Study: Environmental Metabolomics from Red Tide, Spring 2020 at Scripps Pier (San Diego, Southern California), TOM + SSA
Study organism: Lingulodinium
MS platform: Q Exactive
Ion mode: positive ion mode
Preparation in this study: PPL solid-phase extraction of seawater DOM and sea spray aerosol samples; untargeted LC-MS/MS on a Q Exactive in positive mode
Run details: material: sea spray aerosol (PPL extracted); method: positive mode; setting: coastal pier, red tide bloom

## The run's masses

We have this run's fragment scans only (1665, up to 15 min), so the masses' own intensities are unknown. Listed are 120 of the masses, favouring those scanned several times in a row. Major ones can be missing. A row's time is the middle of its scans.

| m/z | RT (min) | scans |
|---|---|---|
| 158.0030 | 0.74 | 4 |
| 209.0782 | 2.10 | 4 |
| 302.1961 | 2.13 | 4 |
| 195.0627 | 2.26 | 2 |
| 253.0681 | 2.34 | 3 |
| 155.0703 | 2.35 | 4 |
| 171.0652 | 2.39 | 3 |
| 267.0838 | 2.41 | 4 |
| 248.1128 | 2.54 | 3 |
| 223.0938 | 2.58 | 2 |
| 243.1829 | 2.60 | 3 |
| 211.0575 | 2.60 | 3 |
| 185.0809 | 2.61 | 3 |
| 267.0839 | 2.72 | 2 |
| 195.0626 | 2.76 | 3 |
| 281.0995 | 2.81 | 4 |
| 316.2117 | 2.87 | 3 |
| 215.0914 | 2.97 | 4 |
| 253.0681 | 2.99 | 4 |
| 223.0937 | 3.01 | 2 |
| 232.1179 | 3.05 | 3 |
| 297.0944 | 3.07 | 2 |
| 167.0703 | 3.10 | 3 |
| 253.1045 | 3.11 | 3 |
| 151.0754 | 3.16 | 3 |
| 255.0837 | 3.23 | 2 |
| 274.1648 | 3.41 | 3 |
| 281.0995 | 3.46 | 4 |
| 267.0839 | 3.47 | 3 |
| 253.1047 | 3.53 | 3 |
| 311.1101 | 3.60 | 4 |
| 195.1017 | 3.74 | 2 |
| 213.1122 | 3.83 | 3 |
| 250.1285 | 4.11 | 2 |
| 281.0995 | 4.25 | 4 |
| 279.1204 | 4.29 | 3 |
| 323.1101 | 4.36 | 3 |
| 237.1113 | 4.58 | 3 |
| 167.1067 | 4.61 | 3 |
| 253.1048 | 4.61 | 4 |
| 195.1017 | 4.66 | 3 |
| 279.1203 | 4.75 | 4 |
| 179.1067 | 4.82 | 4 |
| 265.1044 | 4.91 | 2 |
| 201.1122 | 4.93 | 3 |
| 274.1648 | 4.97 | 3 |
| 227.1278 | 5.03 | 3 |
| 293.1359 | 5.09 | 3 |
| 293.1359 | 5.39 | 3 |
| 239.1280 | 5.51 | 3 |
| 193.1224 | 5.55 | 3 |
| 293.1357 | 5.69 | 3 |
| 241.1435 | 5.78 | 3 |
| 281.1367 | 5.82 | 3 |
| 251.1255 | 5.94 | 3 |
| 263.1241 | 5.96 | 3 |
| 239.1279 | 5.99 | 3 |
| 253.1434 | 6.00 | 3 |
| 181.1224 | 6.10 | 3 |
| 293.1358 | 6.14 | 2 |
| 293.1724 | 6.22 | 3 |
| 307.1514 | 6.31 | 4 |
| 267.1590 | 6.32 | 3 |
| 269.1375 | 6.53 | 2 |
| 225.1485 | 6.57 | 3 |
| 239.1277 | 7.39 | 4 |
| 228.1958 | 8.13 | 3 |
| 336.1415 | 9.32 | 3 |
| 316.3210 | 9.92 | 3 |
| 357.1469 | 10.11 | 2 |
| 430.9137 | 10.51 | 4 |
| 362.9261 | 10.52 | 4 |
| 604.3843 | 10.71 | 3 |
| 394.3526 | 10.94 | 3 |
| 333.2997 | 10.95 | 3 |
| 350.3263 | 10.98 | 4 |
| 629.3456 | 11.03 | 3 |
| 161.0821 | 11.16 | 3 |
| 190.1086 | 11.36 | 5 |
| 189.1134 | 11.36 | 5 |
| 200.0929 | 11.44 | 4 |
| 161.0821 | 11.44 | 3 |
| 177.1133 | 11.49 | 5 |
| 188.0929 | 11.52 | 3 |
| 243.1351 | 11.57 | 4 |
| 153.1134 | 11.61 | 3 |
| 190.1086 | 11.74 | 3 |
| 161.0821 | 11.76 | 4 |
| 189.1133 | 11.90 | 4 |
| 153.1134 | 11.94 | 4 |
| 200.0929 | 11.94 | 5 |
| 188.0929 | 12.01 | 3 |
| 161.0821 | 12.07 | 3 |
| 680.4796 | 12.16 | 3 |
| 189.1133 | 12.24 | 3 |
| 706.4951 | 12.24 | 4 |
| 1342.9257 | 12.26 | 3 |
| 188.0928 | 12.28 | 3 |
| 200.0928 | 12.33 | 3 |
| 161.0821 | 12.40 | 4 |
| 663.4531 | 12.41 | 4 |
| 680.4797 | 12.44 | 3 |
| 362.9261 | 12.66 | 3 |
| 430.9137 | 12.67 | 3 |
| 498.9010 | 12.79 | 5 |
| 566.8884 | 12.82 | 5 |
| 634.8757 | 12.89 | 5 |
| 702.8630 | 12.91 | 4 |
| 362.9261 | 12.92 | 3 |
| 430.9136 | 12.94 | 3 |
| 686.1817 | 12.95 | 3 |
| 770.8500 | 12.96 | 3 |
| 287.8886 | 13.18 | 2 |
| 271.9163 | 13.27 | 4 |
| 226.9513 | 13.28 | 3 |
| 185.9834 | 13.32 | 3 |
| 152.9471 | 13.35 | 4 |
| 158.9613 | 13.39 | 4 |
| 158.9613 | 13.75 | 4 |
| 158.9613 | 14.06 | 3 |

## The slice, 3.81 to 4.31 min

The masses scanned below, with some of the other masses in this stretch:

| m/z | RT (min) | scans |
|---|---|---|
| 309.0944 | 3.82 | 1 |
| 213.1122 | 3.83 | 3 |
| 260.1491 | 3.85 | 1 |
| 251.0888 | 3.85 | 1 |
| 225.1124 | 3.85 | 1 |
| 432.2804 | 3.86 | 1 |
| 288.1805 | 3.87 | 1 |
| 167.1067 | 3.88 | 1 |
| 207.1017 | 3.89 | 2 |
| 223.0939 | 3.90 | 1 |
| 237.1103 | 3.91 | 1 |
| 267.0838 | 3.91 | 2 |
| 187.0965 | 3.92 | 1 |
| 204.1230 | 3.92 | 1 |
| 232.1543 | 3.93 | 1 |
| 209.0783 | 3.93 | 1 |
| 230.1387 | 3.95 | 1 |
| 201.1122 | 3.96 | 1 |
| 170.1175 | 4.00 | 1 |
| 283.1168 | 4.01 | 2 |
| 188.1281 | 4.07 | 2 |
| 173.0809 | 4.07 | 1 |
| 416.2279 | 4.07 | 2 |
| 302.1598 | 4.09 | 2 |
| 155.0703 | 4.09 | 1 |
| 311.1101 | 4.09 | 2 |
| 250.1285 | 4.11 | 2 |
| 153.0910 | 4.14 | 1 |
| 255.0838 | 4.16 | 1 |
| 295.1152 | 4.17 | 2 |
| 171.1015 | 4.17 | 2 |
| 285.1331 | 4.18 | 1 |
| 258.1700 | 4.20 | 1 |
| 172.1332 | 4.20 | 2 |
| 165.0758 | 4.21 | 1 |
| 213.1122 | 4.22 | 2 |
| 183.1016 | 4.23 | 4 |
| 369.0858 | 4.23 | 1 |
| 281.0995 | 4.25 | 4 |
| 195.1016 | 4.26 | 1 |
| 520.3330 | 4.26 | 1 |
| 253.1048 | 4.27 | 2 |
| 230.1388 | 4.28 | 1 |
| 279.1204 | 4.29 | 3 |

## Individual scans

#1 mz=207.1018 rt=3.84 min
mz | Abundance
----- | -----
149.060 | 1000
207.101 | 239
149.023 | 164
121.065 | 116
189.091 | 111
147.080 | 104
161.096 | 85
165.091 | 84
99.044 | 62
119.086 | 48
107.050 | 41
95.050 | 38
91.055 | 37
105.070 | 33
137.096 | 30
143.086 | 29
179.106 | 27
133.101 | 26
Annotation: Composition C12H15O3+; not identified further. (p = 0.99).
Peaks:
- m/z 99.044 C5H7O2+
- m/z 107.050 C7H7O+
- m/z 119.086 C9H11+ (C3H4O3 lost)
- m/z 121.065 C8H9O+ (C4H6O2 lost)
- m/z 147.080 C10H11O+ (C2H4O2 lost)
- m/z 149.023 C8H5O3+ (C4H10 lost)
- m/z 149.060 C9H9O2+ (C3H6O lost)
- m/z 161.096 C11H13O+ (CH2O2 lost)
- m/z 165.091 C10H13O2+ (C2H2O lost)
- m/z 189.091 C12H13O2+ (H2O lost)
- m/z 207.101 precursor

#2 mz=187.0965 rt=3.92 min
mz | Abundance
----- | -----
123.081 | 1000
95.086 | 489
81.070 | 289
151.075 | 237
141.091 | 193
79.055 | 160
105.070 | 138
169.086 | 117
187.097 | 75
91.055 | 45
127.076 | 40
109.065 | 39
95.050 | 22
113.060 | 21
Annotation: Composition C9H15O4+; not identified further. (p = 1.00).
Peaks:
- m/z 79.055 C6H7+
- m/z 81.070 C6H9+
- m/z 91.055 C7H7+
- m/z 95.086 C7H11+ (C2H4O4 lost)
- m/z 105.070 C8H9+
- m/z 123.081 C8H11O+ (CH2O2 + H2O lost)
- m/z 127.076 C7H11O2+ (C2H4O2 lost)
- m/z 141.091 C8H13O2+ (CH2O2 lost)
- m/z 151.075 C9H11O2+ (2 H2O lost)
- m/z 169.086 C9H13O3+ (H2O lost)
- m/z 187.097 precursor

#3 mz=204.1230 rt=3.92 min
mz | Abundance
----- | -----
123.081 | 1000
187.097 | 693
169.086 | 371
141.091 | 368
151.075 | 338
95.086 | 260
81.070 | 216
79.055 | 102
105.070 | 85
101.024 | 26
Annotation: Composition C9H18NO4+; not identified further. (p = 1.00).
Peaks:
- m/z 79.055 C6H7+
- m/z 81.070 C6H9+
- m/z 95.086 C7H11+
- m/z 105.070 C8H9+
- m/z 123.081 C8H11O+
- m/z 141.091 C8H13O2+ (CH5NO2 lost)
- m/z 151.075 C9H11O2+ (2 H2O + NH3 lost)
- m/z 169.086 C9H13O3+ (H2O + NH3 lost)
- m/z 187.097 C9H15O4+ (NH3 lost)

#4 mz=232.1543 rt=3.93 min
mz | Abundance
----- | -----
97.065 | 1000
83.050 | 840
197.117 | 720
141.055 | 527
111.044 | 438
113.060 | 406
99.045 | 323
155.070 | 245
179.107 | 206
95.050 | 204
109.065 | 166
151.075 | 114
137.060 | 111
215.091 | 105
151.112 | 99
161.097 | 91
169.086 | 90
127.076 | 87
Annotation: Ion C11H22NO4+, likely [M+NH4]+ of C11H18O4; structure open. (p = 0.96).
Peaks:
- m/z 83.050 C5H7O+
- m/z 95.050 C6H7O+
- m/z 97.065 C6H9O+
- m/z 99.045 C5H7O2+
- m/z 109.065 C7H9O+
- m/z 111.044 C6H7O2+
- m/z 113.060 C6H9O2+
- m/z 127.076 C7H11O2+
- m/z 137.060 C8H9O2+
- m/z 151.075 C9H11O2+
- m/z 151.112 C10H15O+
- m/z 155.070 C8H11O3+
- m/z 161.097 C11H13O+
- m/z 169.086 C9H13O3+
- m/z 179.107 C11H15O2+ (2 H2O + NH3 lost)
- m/z 197.117 C11H17O3+ (H2O + NH3 lost)

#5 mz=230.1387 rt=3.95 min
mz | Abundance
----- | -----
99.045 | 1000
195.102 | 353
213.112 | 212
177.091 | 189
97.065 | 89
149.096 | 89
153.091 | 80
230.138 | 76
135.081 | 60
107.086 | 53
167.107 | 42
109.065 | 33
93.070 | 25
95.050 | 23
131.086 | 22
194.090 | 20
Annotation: Composition C11H20NO4+; not identified further. (p = 1.00). Class: Lactones.
Peaks:
- m/z 97.065 C6H9O+
- m/z 99.045 C5H7O2+
- m/z 107.086 C8H11+
- m/z 135.081 C9H11O+
- m/z 149.096 C10H13O+
- m/z 153.091 C9H13O2+ (C2H7NO2 lost)
- m/z 167.107 C10H15O2+ (CH5NO2 lost)
- m/z 177.091 C11H13O2+ (2 H2O + NH3 lost)
- m/z 195.102 C11H15O3+ (H2O + NH3 lost)
- m/z 213.112 C11H17O4+ (NH3 lost)
- m/z 230.138 precursor

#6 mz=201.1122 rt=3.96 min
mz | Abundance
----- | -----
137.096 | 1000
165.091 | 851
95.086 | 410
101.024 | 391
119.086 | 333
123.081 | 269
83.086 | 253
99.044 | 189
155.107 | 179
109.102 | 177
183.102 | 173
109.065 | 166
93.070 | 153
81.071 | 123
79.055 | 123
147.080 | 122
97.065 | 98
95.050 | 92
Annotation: Composition C10H17O4+; not identified further. (p = 1.00).
Peaks:
- m/z 79.055 C6H7+
- m/z 81.071 C6H9+
- m/z 83.086 C6H11+
- m/z 93.070 C7H9+
- m/z 95.050 C6H7O+
- m/z 95.086 C7H11+
- m/z 97.065 C6H9O+
- m/z 99.044 C5H7O2+
- m/z 101.024 C4H5O3+
- m/z 109.065 C7H9O+ (C3H8O3 lost)
- m/z 109.102 C8H13+ (C2H4O4 lost)
- m/z 119.086 C9H11+
- m/z 123.081 C8H11O+ (C2H6O3 lost)
- m/z 137.096 C9H13O+ (CH2O2 + H2O lost)
- m/z 147.080 C10H11O+ (3 H2O lost)
- m/z 155.107 C9H15O2+ (CH2O2 lost)
- m/z 165.091 C10H13O2+ (2 H2O lost)
- m/z 183.102 C10H15O3+ (H2O lost)

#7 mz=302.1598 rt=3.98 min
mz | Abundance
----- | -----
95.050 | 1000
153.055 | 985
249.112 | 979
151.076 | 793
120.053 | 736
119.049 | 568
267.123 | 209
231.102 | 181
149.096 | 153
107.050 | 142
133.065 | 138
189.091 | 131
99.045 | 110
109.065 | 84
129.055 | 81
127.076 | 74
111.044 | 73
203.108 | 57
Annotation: Ion C14H24NO6+, likely [M+NH4]+ of C14H20O6; structure open. (p = 0.97).
Peaks:
- m/z 95.050 C6H7O+
- m/z 99.045 C5H7O2+
- m/z 107.050 C7H7O+
- m/z 109.065 C7H9O+
- m/z 111.044 C6H7O2+
- m/z 119.049 C8H7O+
- m/z 127.076 C7H11O2+
- m/z 129.055 C6H9O3+
- m/z 133.065 C9H9O+
- m/z 149.096 C10H13O+
- m/z 151.076 C9H11O2+
- m/z 153.055 C8H9O3+
- m/z 189.091 C12H13O2+
- m/z 203.108 C13H15O2+
- m/z 231.102 C14H15O3+
- m/z 249.112 C14H17O4+ (2 H2O + NH3 lost)
- m/z 267.123 C14H19O5+ (H2O + NH3 lost)

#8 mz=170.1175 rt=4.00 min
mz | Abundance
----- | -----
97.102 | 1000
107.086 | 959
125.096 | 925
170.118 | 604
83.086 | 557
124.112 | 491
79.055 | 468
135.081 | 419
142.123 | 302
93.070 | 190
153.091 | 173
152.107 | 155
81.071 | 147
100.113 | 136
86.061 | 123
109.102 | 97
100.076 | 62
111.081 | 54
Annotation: Composition C9H16NO2+; not identified further. (p = 1.00).
Peaks:
- m/z 79.055 C6H7+ (C3H9NO2 lost)
- m/z 81.071 C6H9+ (C3H7NO2 lost)
- m/z 83.086 C6H11+ (C3H5NO2 lost)
- m/z 86.061 C4H8NO+ (C5H8O lost)
- m/z 93.070 C7H9+ (C2H7NO2 lost)
- m/z 97.102 C7H13+ (C2H3NO2 lost)
- m/z 100.076 C5H10NO+ (C4H6O lost)
- m/z 100.113 C6H14N+ (C3H2O2 lost)
- m/z 107.086 C8H11+ (CH5NO2 lost)
- m/z 109.102 C8H13+ (CH3NO2 lost)
- m/z 111.081 C7H11O+ (C2H5NO lost)
- m/z 124.112 C8H14N+ (CH2O2 lost)
- m/z 125.096 C8H13O+ (CH3NO lost)
- m/z 135.081 C9H11O+ (H2O + NH3 lost)
- m/z 142.123 C8H16NO+ (CO lost)
- m/z 152.107 C9H14NO+ (H2O lost)
- m/z 153.091 C9H13O2+ (NH3 lost)
- m/z 170.118 precursor

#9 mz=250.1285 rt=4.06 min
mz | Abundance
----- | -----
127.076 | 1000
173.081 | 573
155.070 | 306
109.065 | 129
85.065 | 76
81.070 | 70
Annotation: Ion C10H20NO6+, likely [M+NH4]+ of C10H16O6; structure open. (p = 0.98).
Chance of each structure for C10H16O6 [M+NH4]+:
- 4-acetyloxyoctanedioic acid, CC(=O)OC(CCCC(=O)O)CCC(=O)O: 0.10
- none of these: 0.90
Peaks:
- m/z 81.070 C6H9+
- m/z 85.065 C5H9O+
- m/z 109.065 C7H9O+
- m/z 127.076 C7H11O2+
- m/z 155.070 C8H11O3+
- m/z 173.081 C8H13O4+ (C2H7NO2 lost)

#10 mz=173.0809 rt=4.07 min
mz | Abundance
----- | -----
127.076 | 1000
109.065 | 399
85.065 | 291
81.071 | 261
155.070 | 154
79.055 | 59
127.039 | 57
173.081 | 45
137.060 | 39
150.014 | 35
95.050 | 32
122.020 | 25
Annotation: Composition C8H13O4+; not identified further. (p = 1.00).
Peaks:
- m/z 79.055 C6H7+ (C2H6O4 lost)
- m/z 81.071 C6H9+ (C2H4O4 lost)
- m/z 85.065 C5H9O+ (C3H4O3 lost)
- m/z 109.065 C7H9O+ (CH2O2 + H2O lost)
- m/z 127.039 C6H7O3+ (C2H6O lost)
- m/z 127.076 C7H11O2+ (CH2O2 lost)
- m/z 155.070 C8H11O3+ (H2O lost)
- m/z 173.081 precursor

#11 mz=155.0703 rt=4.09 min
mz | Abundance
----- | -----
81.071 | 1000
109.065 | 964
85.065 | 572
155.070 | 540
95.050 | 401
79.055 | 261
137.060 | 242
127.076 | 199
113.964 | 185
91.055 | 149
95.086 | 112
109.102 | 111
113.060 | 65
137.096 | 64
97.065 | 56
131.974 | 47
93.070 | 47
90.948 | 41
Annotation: Composition C8H11O3+; not identified further. (p = 0.99).
Peaks:
- m/z 79.055 C6H7+ (C2H4O3 lost)
- m/z 81.071 C6H9+ (C2H2O3 lost)
- m/z 85.065 C5H9O+ (C3H2O2 lost)
- m/z 91.055 C7H7+ (CH2O2 + H2O lost)
- m/z 93.070 C7H9+ (CH2O3 lost)
- m/z 95.050 C6H7O+ (C2H4O2 lost)
- m/z 97.065 C6H9O+ (C2H2O2 lost)
- m/z 109.065 C7H9O+ (CH2O2 lost)
- m/z 113.060 C6H9O2+ (C2H2O lost)
- m/z 127.076 C7H11O2+ (CO lost)
- m/z 137.060 C8H9O2+ (H2O lost)
- m/z 155.070 precursor

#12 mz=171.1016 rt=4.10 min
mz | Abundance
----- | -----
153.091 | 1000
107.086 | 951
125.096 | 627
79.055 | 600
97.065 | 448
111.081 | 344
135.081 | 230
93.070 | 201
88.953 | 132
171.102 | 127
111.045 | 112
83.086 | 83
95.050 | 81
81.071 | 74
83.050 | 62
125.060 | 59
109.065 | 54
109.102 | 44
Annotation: Level 3: related to the [M+H]+ ion of 3-phenyllactic acid, O=C(O)C(O)Cc1ccccc1, with +H4 (+4.0313 Da). Formula C9H14O3, [M+H]+. The formula is firmer than the structure.
Peaks:
- m/z 79.055 C6H7+ (C3H8O3 lost)
- m/z 81.071 C6H9+ (C3H6O3 lost)
- m/z 83.086 C6H11+ (C3H4O3 lost)
- m/z 93.070 C7H9+ (C2H6O3 lost)
- m/z 107.086 C8H11+ (CH2O2 + H2O lost)
- m/z 109.102 C8H13+ (CH2O3 lost)
- m/z 111.081 C7H11O+ (C2H4O2 lost)
- m/z 125.060 C7H9O2+ (C2H6O lost)
- m/z 125.096 C8H13O+ (CH2O2 lost)
- m/z 135.081 C9H11O+ (2 H2O lost)
- m/z 153.091 C9H13O2+ (H2O lost)
- m/z 171.102 precursor

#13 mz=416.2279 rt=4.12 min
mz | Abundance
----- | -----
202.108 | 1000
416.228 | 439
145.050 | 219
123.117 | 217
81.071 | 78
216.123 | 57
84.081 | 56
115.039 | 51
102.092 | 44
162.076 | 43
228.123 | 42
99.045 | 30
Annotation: Composition C20H34NO8+; not identified further. (p = 0.95).
Peaks:
- m/z 81.071 C6H9+
- m/z 84.081 C5H10N+
- m/z 102.092 C5H12NO+
- m/z 115.039 C5H7O3+
- m/z 123.117 C9H15+
- m/z 145.050 C6H9O4+
- m/z 162.076 C6H12NO4+
- m/z 202.108 C9H16NO4+
- m/z 216.123 C10H18NO4+
- m/z 228.123 C11H18NO4+
- m/z 416.228 precursor

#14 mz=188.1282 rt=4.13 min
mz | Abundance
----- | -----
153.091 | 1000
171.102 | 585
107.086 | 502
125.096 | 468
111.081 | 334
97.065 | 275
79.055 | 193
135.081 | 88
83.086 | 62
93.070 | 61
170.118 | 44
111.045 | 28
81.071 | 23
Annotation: Level 3: related to the [M+NH4]+ ion of gamma-Octanolactone, CCCCC1CCC(=O)O1, with +CO (+27.9949 Da). Ion C9H18NO3+, neutral C9H14O3. The link is tentative.
Peaks:
- m/z 79.055 C6H7+
- m/z 81.071 C6H9+
- m/z 83.086 C6H11+
- m/z 97.065 C6H9O+ (C3H9NO2 lost)
- m/z 107.086 C8H11+
- m/z 111.045 C6H7O2+
- m/z 111.081 C7H11O+ (C2H7NO2 lost)
- m/z 125.096 C8H13O+ (CH5NO2 lost)
- m/z 135.081 C9H11O+ (2 H2O + NH3 lost)
- m/z 153.091 C9H13O2+ (H2O + NH3 lost)
- m/z 171.102 C9H15O3+ (NH3 lost)

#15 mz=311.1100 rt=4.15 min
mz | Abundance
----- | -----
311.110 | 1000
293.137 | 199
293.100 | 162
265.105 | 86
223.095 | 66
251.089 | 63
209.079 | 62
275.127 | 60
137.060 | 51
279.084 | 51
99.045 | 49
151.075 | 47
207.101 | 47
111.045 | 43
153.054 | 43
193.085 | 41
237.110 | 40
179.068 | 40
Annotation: Tentative composition C13H20NaO7+. (p = 0.61).
Peaks:
- m/z 99.045 C5H7O2+
- m/z 111.045 C6H7O2+
- m/z 137.060 C8H9O2+
- m/z 151.075 C9H11O2+
- m/z 179.068 C8H12NaO3+
- m/z 193.085 C9H14NaO3+
- m/z 207.101 C10H16NaO3+
- m/z 209.079 C9H14NaO4+
- m/z 223.095 C10H16NaO4+ (C3H4O3 lost)
- m/z 237.110 C11H18NaO4+ (C2H2O3 lost)
- m/z 265.105 C12H18NaO5+ (CH2O2 lost)
- m/z 279.084 C12H16NaO6+ (CH4O lost)
- m/z 293.100 C13H18NaO6+ (H2O lost)
- m/z 311.110 precursor

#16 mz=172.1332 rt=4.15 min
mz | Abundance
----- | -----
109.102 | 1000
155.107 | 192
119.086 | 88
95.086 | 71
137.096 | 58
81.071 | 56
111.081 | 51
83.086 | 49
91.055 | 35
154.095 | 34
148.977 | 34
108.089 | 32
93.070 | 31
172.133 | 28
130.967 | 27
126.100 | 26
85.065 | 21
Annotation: Ion C9H18NO2+, likely [M+NH4]+ of C9H14O2; structure open. (p = 0.83).
Peaks:
- m/z 81.071 C6H9+ (C3H9NO2 lost)
- m/z 83.086 C6H11+ (C3H7NO2 lost)
- m/z 95.086 C7H11+ (C2H7NO2 lost)
- m/z 109.102 C8H13+ (CH5NO2 lost)
- m/z 111.081 C7H11O+ (C2H7NO lost)
- m/z 119.086 C9H11+ (2 H2O + NH3 lost)
- m/z 137.096 C9H13O+ (H2O + NH3 lost)
- m/z 155.107 C9H15O2+ (NH3 lost)
- m/z 172.133 precursor

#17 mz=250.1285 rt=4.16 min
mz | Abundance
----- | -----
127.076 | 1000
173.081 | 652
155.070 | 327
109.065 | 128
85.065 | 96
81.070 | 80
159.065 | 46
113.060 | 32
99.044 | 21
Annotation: Ion C10H20NO6+, likely [M+NH4]+ of C10H16O6; structure open. (p = 0.98). Class: Carboxylic acids and derivatives.
Chance of each structure for C10H16O6 [M+NH4]+:
- 4-acetyloxyoctanedioic acid, CC(=O)OC(CCCC(=O)O)CCC(=O)O: 0.10
- none of these: 0.90
Peaks:
- m/z 81.070 C6H9+
- m/z 85.065 C5H9O+
- m/z 109.065 C7H9O+
- m/z 127.076 C7H11O2+
- m/z 155.070 C8H11O3+
- m/z 159.065 C7H11O4+ (C3H9NO2 lost)
- m/z 173.081 C8H13O4+ (C2H7NO2 lost)

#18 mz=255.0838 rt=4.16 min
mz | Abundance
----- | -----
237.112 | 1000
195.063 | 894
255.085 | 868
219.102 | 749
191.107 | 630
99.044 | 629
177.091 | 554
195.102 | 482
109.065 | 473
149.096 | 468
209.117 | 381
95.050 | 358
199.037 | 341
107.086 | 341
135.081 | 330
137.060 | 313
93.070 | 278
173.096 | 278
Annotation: Appears at about the same time as scan 9, and the two masses fit one molecule, C10H16O6, as [M+NH4]+ there and [M+Na]+ here. The ion is then C10H16NaO6+.
Peaks:
- m/z 93.070 C7H9+
- m/z 95.050 C6H7O+
- m/z 99.044 C5H7O2+
- m/z 107.086 C8H11+
- m/z 109.065 C7H9O+
- m/z 135.081 C9H11O+
- m/z 137.060 C8H9O2+
- m/z 195.063 C8H12NaO4+ (C2H4O2 lost)
- m/z 255.085 precursor

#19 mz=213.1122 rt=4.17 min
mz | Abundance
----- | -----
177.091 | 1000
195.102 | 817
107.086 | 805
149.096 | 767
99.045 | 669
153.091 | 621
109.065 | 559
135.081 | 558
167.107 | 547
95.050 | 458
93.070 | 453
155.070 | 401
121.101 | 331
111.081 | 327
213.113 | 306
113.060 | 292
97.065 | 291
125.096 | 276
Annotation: Composition C11H17O4+; not identified further. (p = 1.00).
Peaks:
- m/z 93.070 C7H9+
- m/z 95.050 C6H7O+
- m/z 97.065 C6H9O+
- m/z 99.045 C5H7O2+
- m/z 107.086 C8H11+
- m/z 109.065 C7H9O+
- m/z 111.081 C7H11O+
- m/z 113.060 C6H9O2+
- m/z 121.101 C9H13+ (C2H4O4 lost)
- m/z 125.096 C8H13O+ (C3H4O3 lost)
- m/z 135.081 C9H11O+ (C2H6O3 lost)
- m/z 149.096 C10H13O+ (CH2O2 + H2O lost)
- m/z 153.091 C9H13O2+ (C2H4O2 lost)
- m/z 155.070 C8H11O3+ (C3H6O lost)
- m/z 167.107 C10H15O2+ (CH2O2 lost)
- m/z 177.091 C11H13O2+ (2 H2O lost)
- m/z 195.102 C11H15O3+ (H2O lost)
- m/z 213.113 precursor

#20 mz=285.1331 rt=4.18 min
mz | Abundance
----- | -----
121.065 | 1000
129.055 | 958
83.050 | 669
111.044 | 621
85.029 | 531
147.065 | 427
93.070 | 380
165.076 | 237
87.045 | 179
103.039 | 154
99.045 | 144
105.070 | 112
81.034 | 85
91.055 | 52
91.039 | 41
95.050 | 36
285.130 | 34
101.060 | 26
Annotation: Ion C14H21O6+, likely [M+H]+ of C14H20O6; structure open. (p = 0.97).
Peaks:
- m/z 81.034 C5H5O+
- m/z 83.050 C5H7O+
- m/z 85.029 C4H5O2+
- m/z 87.045 C4H7O2+
- m/z 91.039 C3H7O3+
- m/z 91.055 C7H7+
- m/z 93.070 C7H9+
- m/z 99.045 C5H7O2+
- m/z 103.039 C4H7O3+
- m/z 105.070 C8H9+
- m/z 111.044 C6H7O2+
- m/z 121.065 C8H9O+
- m/z 129.055 C6H9O3+
- m/z 147.065 C6H11O4+
- m/z 165.076 C6H13O5+

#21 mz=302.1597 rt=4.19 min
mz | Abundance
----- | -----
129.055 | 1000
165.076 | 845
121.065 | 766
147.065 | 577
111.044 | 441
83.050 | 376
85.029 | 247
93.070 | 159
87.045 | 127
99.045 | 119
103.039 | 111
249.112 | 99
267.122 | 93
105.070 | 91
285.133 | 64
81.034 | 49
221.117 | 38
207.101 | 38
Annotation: Ion C14H24NO6+, likely [M+NH4]+ of C14H20O6; structure open. (p = 0.95).
Peaks:
- m/z 81.034 C5H5O+
- m/z 83.050 C5H7O+
- m/z 85.029 C4H5O2+
- m/z 87.045 C4H7O2+
- m/z 93.070 C7H9+
- m/z 99.045 C5H7O2+
- m/z 103.039 C4H7O3+
- m/z 105.070 C8H9+
- m/z 111.044 C6H7O2+
- m/z 121.065 C8H9O+
- m/z 129.055 C6H9O3+
- m/z 147.065 C6H11O4+
- m/z 165.076 C6H13O5+
- m/z 249.112 C14H17O4+ (2 H2O + NH3 lost)
- m/z 267.122 C14H19O5+ (H2O + NH3 lost)

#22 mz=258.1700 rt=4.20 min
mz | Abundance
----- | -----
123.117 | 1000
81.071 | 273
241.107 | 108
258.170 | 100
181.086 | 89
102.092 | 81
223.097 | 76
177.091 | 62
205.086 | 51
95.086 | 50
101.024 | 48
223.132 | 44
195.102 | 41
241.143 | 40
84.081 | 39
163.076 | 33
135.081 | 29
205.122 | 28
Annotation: Ion C13H24NO4+, likely [M+NH4]+ of C13H20O4; structure open. (p = 0.76).
Peaks:
- m/z 81.071 C6H9+
- m/z 95.086 C7H11+
- m/z 101.024 C4H5O3+
- m/z 123.117 C9H15+
- m/z 177.091 C11H13O2+
- m/z 181.086 C10H13O3+
- m/z 195.102 C11H15O3+
- m/z 258.170 precursor

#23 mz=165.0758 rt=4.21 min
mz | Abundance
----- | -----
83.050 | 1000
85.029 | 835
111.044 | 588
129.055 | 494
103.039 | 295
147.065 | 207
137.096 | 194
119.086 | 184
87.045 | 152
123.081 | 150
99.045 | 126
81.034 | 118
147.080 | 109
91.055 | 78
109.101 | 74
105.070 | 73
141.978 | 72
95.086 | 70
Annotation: Composition C6H13O5+; not identified further. (p = 1.00).
Peaks:
- m/z 81.034 C5H5O+
- m/z 83.050 C5H7O+
- m/z 85.029 C4H5O2+
- m/z 87.045 C4H7O2+ (C2H6O3 lost)
- m/z 99.045 C5H7O2+
- m/z 103.039 C4H7O3+ (C2H6O2 lost)
- m/z 111.044 C6H7O2+ (3 H2O lost)
- m/z 129.055 C6H9O3+ (2 H2O lost)
- m/z 147.065 C6H11O4+ (H2O lost)

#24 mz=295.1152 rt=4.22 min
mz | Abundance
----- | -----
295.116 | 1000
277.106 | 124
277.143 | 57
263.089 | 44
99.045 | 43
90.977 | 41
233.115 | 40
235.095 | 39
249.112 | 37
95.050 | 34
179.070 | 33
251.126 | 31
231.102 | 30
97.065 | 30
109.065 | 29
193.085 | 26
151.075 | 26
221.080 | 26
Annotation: Composition C13H20NaO6+; not identified further. (p = 0.91).
Peaks:
- m/z 95.050 C6H7O+
- m/z 97.065 C6H9O+
- m/z 99.045 C5H7O2+
- m/z 109.065 C7H9O+
- m/z 151.075 C9H11O2+
- m/z 221.080 C10H14NaO4+ (C3H6O2 lost)
- m/z 233.115 C12H18NaO3+ (CH2O3 lost)
- m/z 235.095 C11H16NaO4+ (C2H4O2 lost)
- m/z 251.126 C12H20NaO4+ (CO2 lost)
- m/z 263.089 C12H16NaO5+ (CH4O lost)
- m/z 277.106 C13H18NaO5+ (H2O lost)
- m/z 295.116 precursor

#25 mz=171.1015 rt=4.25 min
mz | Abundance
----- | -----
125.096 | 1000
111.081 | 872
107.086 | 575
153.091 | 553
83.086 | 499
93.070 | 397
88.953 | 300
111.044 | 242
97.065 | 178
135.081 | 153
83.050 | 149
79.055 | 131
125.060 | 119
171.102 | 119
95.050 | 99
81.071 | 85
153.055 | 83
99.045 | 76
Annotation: Composition C9H15O3+; not identified further. (p = 1.00).
Peaks:
- m/z 79.055 C6H7+ (C3H8O3 lost)
- m/z 81.071 C6H9+ (C3H6O3 lost)
- m/z 83.050 C5H7O+ (C4H8O2 lost)
- m/z 83.086 C6H11+ (C3H4O3 lost)
- m/z 93.070 C7H9+ (C2H6O3 lost)
- m/z 95.050 C6H7O+ (C3H8O2 lost)
- m/z 97.065 C6H9O+ (C3H6O2 lost)
- m/z 99.045 C5H7O2+ (C4H8O lost)
- m/z 107.086 C8H11+ (CH2O2 + H2O lost)
- m/z 111.044 C6H7O2+ (C3H8O lost)
- m/z 111.081 C7H11O+ (C2H4O2 lost)
- m/z 125.060 C7H9O2+ (C2H6O lost)
- m/z 125.096 C8H13O+ (CH2O2 lost)
- m/z 135.081 C9H11O+ (2 H2O lost)
- m/z 153.091 C9H13O2+ (H2O lost)
- m/z 171.102 precursor

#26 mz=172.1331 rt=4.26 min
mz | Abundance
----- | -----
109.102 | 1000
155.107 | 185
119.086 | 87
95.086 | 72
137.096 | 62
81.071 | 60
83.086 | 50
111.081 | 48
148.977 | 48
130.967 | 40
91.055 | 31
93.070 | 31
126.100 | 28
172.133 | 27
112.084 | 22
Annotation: Ion C9H18NO2+, likely [M+NH4]+ of C9H14O2; structure open. (p = 0.83).
Peaks:
- m/z 81.071 C6H9+ (C3H9NO2 lost)
- m/z 83.086 C6H11+ (C3H7NO2 lost)
- m/z 95.086 C7H11+ (C2H7NO2 lost)
- m/z 109.102 C8H13+ (CH5NO2 lost)
- m/z 111.081 C7H11O+ (C2H7NO lost)
- m/z 119.086 C9H11+ (2 H2O + NH3 lost)
- m/z 137.096 C9H13O+ (H2O + NH3 lost)
- m/z 155.107 C9H15O2+ (NH3 lost)
- m/z 172.133 precursor

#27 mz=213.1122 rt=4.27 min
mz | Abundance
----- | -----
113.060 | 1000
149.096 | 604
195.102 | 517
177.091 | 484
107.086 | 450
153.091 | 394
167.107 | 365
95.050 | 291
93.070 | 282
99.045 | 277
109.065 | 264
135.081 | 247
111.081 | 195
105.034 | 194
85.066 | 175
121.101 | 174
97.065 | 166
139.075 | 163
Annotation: Composition C11H17O4+; not identified further. (p = 1.00).
Peaks:
- m/z 85.066 C5H9O+
- m/z 93.070 C7H9+
- m/z 95.050 C6H7O+
- m/z 97.065 C6H9O+
- m/z 99.045 C5H7O2+
- m/z 105.034 C7H5O+
- m/z 107.086 C8H11+
- m/z 109.065 C7H9O+
- m/z 111.081 C7H11O+
- m/z 113.060 C6H9O2+
- m/z 121.101 C9H13+ (C2H4O4 lost)
- m/z 135.081 C9H11O+ (C2H6O3 lost)
- m/z 139.075 C8H11O2+ (C3H6O2 lost)
- m/z 149.096 C10H13O+ (CH2O2 + H2O lost)
- m/z 153.091 C9H13O2+ (C2H4O2 lost)
- m/z 167.107 C10H15O2+ (CH2O2 lost)
- m/z 177.091 C11H13O2+ (2 H2O lost)
- m/z 195.102 C11H15O3+ (H2O lost)

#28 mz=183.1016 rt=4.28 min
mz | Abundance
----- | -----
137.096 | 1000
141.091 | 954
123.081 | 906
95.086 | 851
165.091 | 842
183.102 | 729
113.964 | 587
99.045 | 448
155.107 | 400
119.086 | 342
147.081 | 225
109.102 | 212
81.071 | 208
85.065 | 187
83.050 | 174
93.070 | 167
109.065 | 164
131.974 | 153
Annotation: Composition C10H15O3+; not identified further. (p = 1.00).
Peaks:
- m/z 81.071 C6H9+
- m/z 83.050 C5H7O+
- m/z 85.065 C5H9O+ (C5H6O2 lost)
- m/z 93.070 C7H9+ (C3H6O3 lost)
- m/z 95.086 C7H11+ (C3H4O3 lost)
- m/z 99.045 C5H7O2+ (C5H8O lost)
- m/z 109.065 C7H9O+ (C3H6O2 lost)
- m/z 109.102 C8H13+ (C2H2O3 lost)
- m/z 119.086 C9H11+ (CH2O2 + H2O lost)
- m/z 123.081 C8H11O+ (C2H4O2 lost)
- m/z 137.096 C9H13O+ (CH2O2 lost)
- m/z 141.091 C8H13O2+ (C2H2O lost)
- m/z 147.081 C10H11O+ (2 H2O lost)
- m/z 155.107 C9H15O2+ (CO lost)
- m/z 165.091 C10H13O2+ (H2O lost)
- m/z 183.102 precursor

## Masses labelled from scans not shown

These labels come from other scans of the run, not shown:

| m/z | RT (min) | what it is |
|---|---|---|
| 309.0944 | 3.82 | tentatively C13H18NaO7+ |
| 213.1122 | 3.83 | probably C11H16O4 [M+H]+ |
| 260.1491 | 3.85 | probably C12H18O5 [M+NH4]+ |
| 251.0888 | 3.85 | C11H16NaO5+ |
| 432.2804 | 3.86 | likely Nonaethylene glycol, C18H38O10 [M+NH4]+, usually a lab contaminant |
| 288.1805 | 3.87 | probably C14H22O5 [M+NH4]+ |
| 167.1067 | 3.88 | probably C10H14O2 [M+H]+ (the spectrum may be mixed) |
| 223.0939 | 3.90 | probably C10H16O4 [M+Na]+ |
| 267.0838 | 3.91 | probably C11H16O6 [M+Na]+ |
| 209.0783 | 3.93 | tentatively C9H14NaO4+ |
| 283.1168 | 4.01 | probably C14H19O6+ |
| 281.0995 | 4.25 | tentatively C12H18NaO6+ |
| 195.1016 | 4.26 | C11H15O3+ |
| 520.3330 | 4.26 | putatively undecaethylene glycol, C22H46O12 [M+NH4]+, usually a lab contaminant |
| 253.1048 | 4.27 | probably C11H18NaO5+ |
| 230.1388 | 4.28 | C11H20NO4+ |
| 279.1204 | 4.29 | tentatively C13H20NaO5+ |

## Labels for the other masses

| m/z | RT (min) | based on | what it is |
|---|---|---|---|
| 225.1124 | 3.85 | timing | probably [M+H-H2O]+ of the molecule that gives 260.1491 (C12H18O5) |
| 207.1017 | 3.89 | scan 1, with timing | probably [M+H-2H2O]+ of the molecule that gives 260.1491 (C12H18O5) |
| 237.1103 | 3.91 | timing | probably [M+Na]+ of the molecule that gives 232.1543 (C11H18O4) |
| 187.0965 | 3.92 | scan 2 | C9H15O4+ |
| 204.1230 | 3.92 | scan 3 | C9H18NO4+ |
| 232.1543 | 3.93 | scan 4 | probably C11H18O4 [M+NH4]+ |
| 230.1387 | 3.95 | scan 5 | C11H20NO4+ |
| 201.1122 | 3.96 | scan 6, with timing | probably [M+H]+ of the molecule that gives 223.0939 (C10H16O4) |
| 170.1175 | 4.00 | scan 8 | C9H16NO2+ |
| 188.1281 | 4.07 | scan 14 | probably C9H14O3 [M+NH4]+ |
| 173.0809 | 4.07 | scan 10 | C8H13O4+ |
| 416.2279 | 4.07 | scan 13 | C20H34NO8+ |
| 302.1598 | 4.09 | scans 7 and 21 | probably C14H20O6 [M+NH4]+ |
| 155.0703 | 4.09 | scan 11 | C8H11O3+ |
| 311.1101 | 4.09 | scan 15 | tentatively C13H20NaO7+ |
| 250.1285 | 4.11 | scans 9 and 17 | probably C10H16O6 [M+NH4]+ |
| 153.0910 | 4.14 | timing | probably [M+H-H2O]+ of the molecule that gives 171.1015 (C9H14O3) |
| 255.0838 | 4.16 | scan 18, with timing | probably [M+Na]+ of the molecule that gives 250.1285 (C10H16O6) |
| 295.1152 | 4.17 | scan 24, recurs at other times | C13H20NaO6+ (perhaps background, or a peak's tail) |
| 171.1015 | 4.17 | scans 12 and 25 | probably C9H14O3 [M+H]+ |
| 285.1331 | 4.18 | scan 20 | probably C14H20O6 [M+H]+ |
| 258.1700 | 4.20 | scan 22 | probably C13H20O4 [M+NH4]+ |
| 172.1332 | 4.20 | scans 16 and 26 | probably C9H14O2 [M+NH4]+ |
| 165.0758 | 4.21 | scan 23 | C6H13O5+ |
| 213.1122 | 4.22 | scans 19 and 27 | C11H17O4+ |
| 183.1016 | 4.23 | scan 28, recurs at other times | C10H15O3+ (perhaps background, or a peak's tail) |
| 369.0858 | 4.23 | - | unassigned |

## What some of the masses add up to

- At 3.85 min, 3 masses probably come from one molecule, C12H18O5: 260.1491 [M+NH4]+, 225.1124 [M+H-H2O]+ and 207.1017 [M+H-2H2O]+.
- At 3.90 min, 2 masses probably come from one molecule, C10H16O4: 223.0939 [M+Na]+ and 201.1122 [M+H]+.
- At 3.93 min, 2 masses probably come from one molecule, C11H18O4: 232.1543 [M+NH4]+ and 237.1103 [M+Na]+.
- At 4.11 min, 2 masses probably come from one molecule, C10H16O6: 250.1285 [M+NH4]+ and 255.0838 [M+Na]+.
- At 4.17 min, 2 masses probably come from one molecule, C9H14O3: 171.1015 [M+H]+ and 153.0910 [M+H-H2O]+.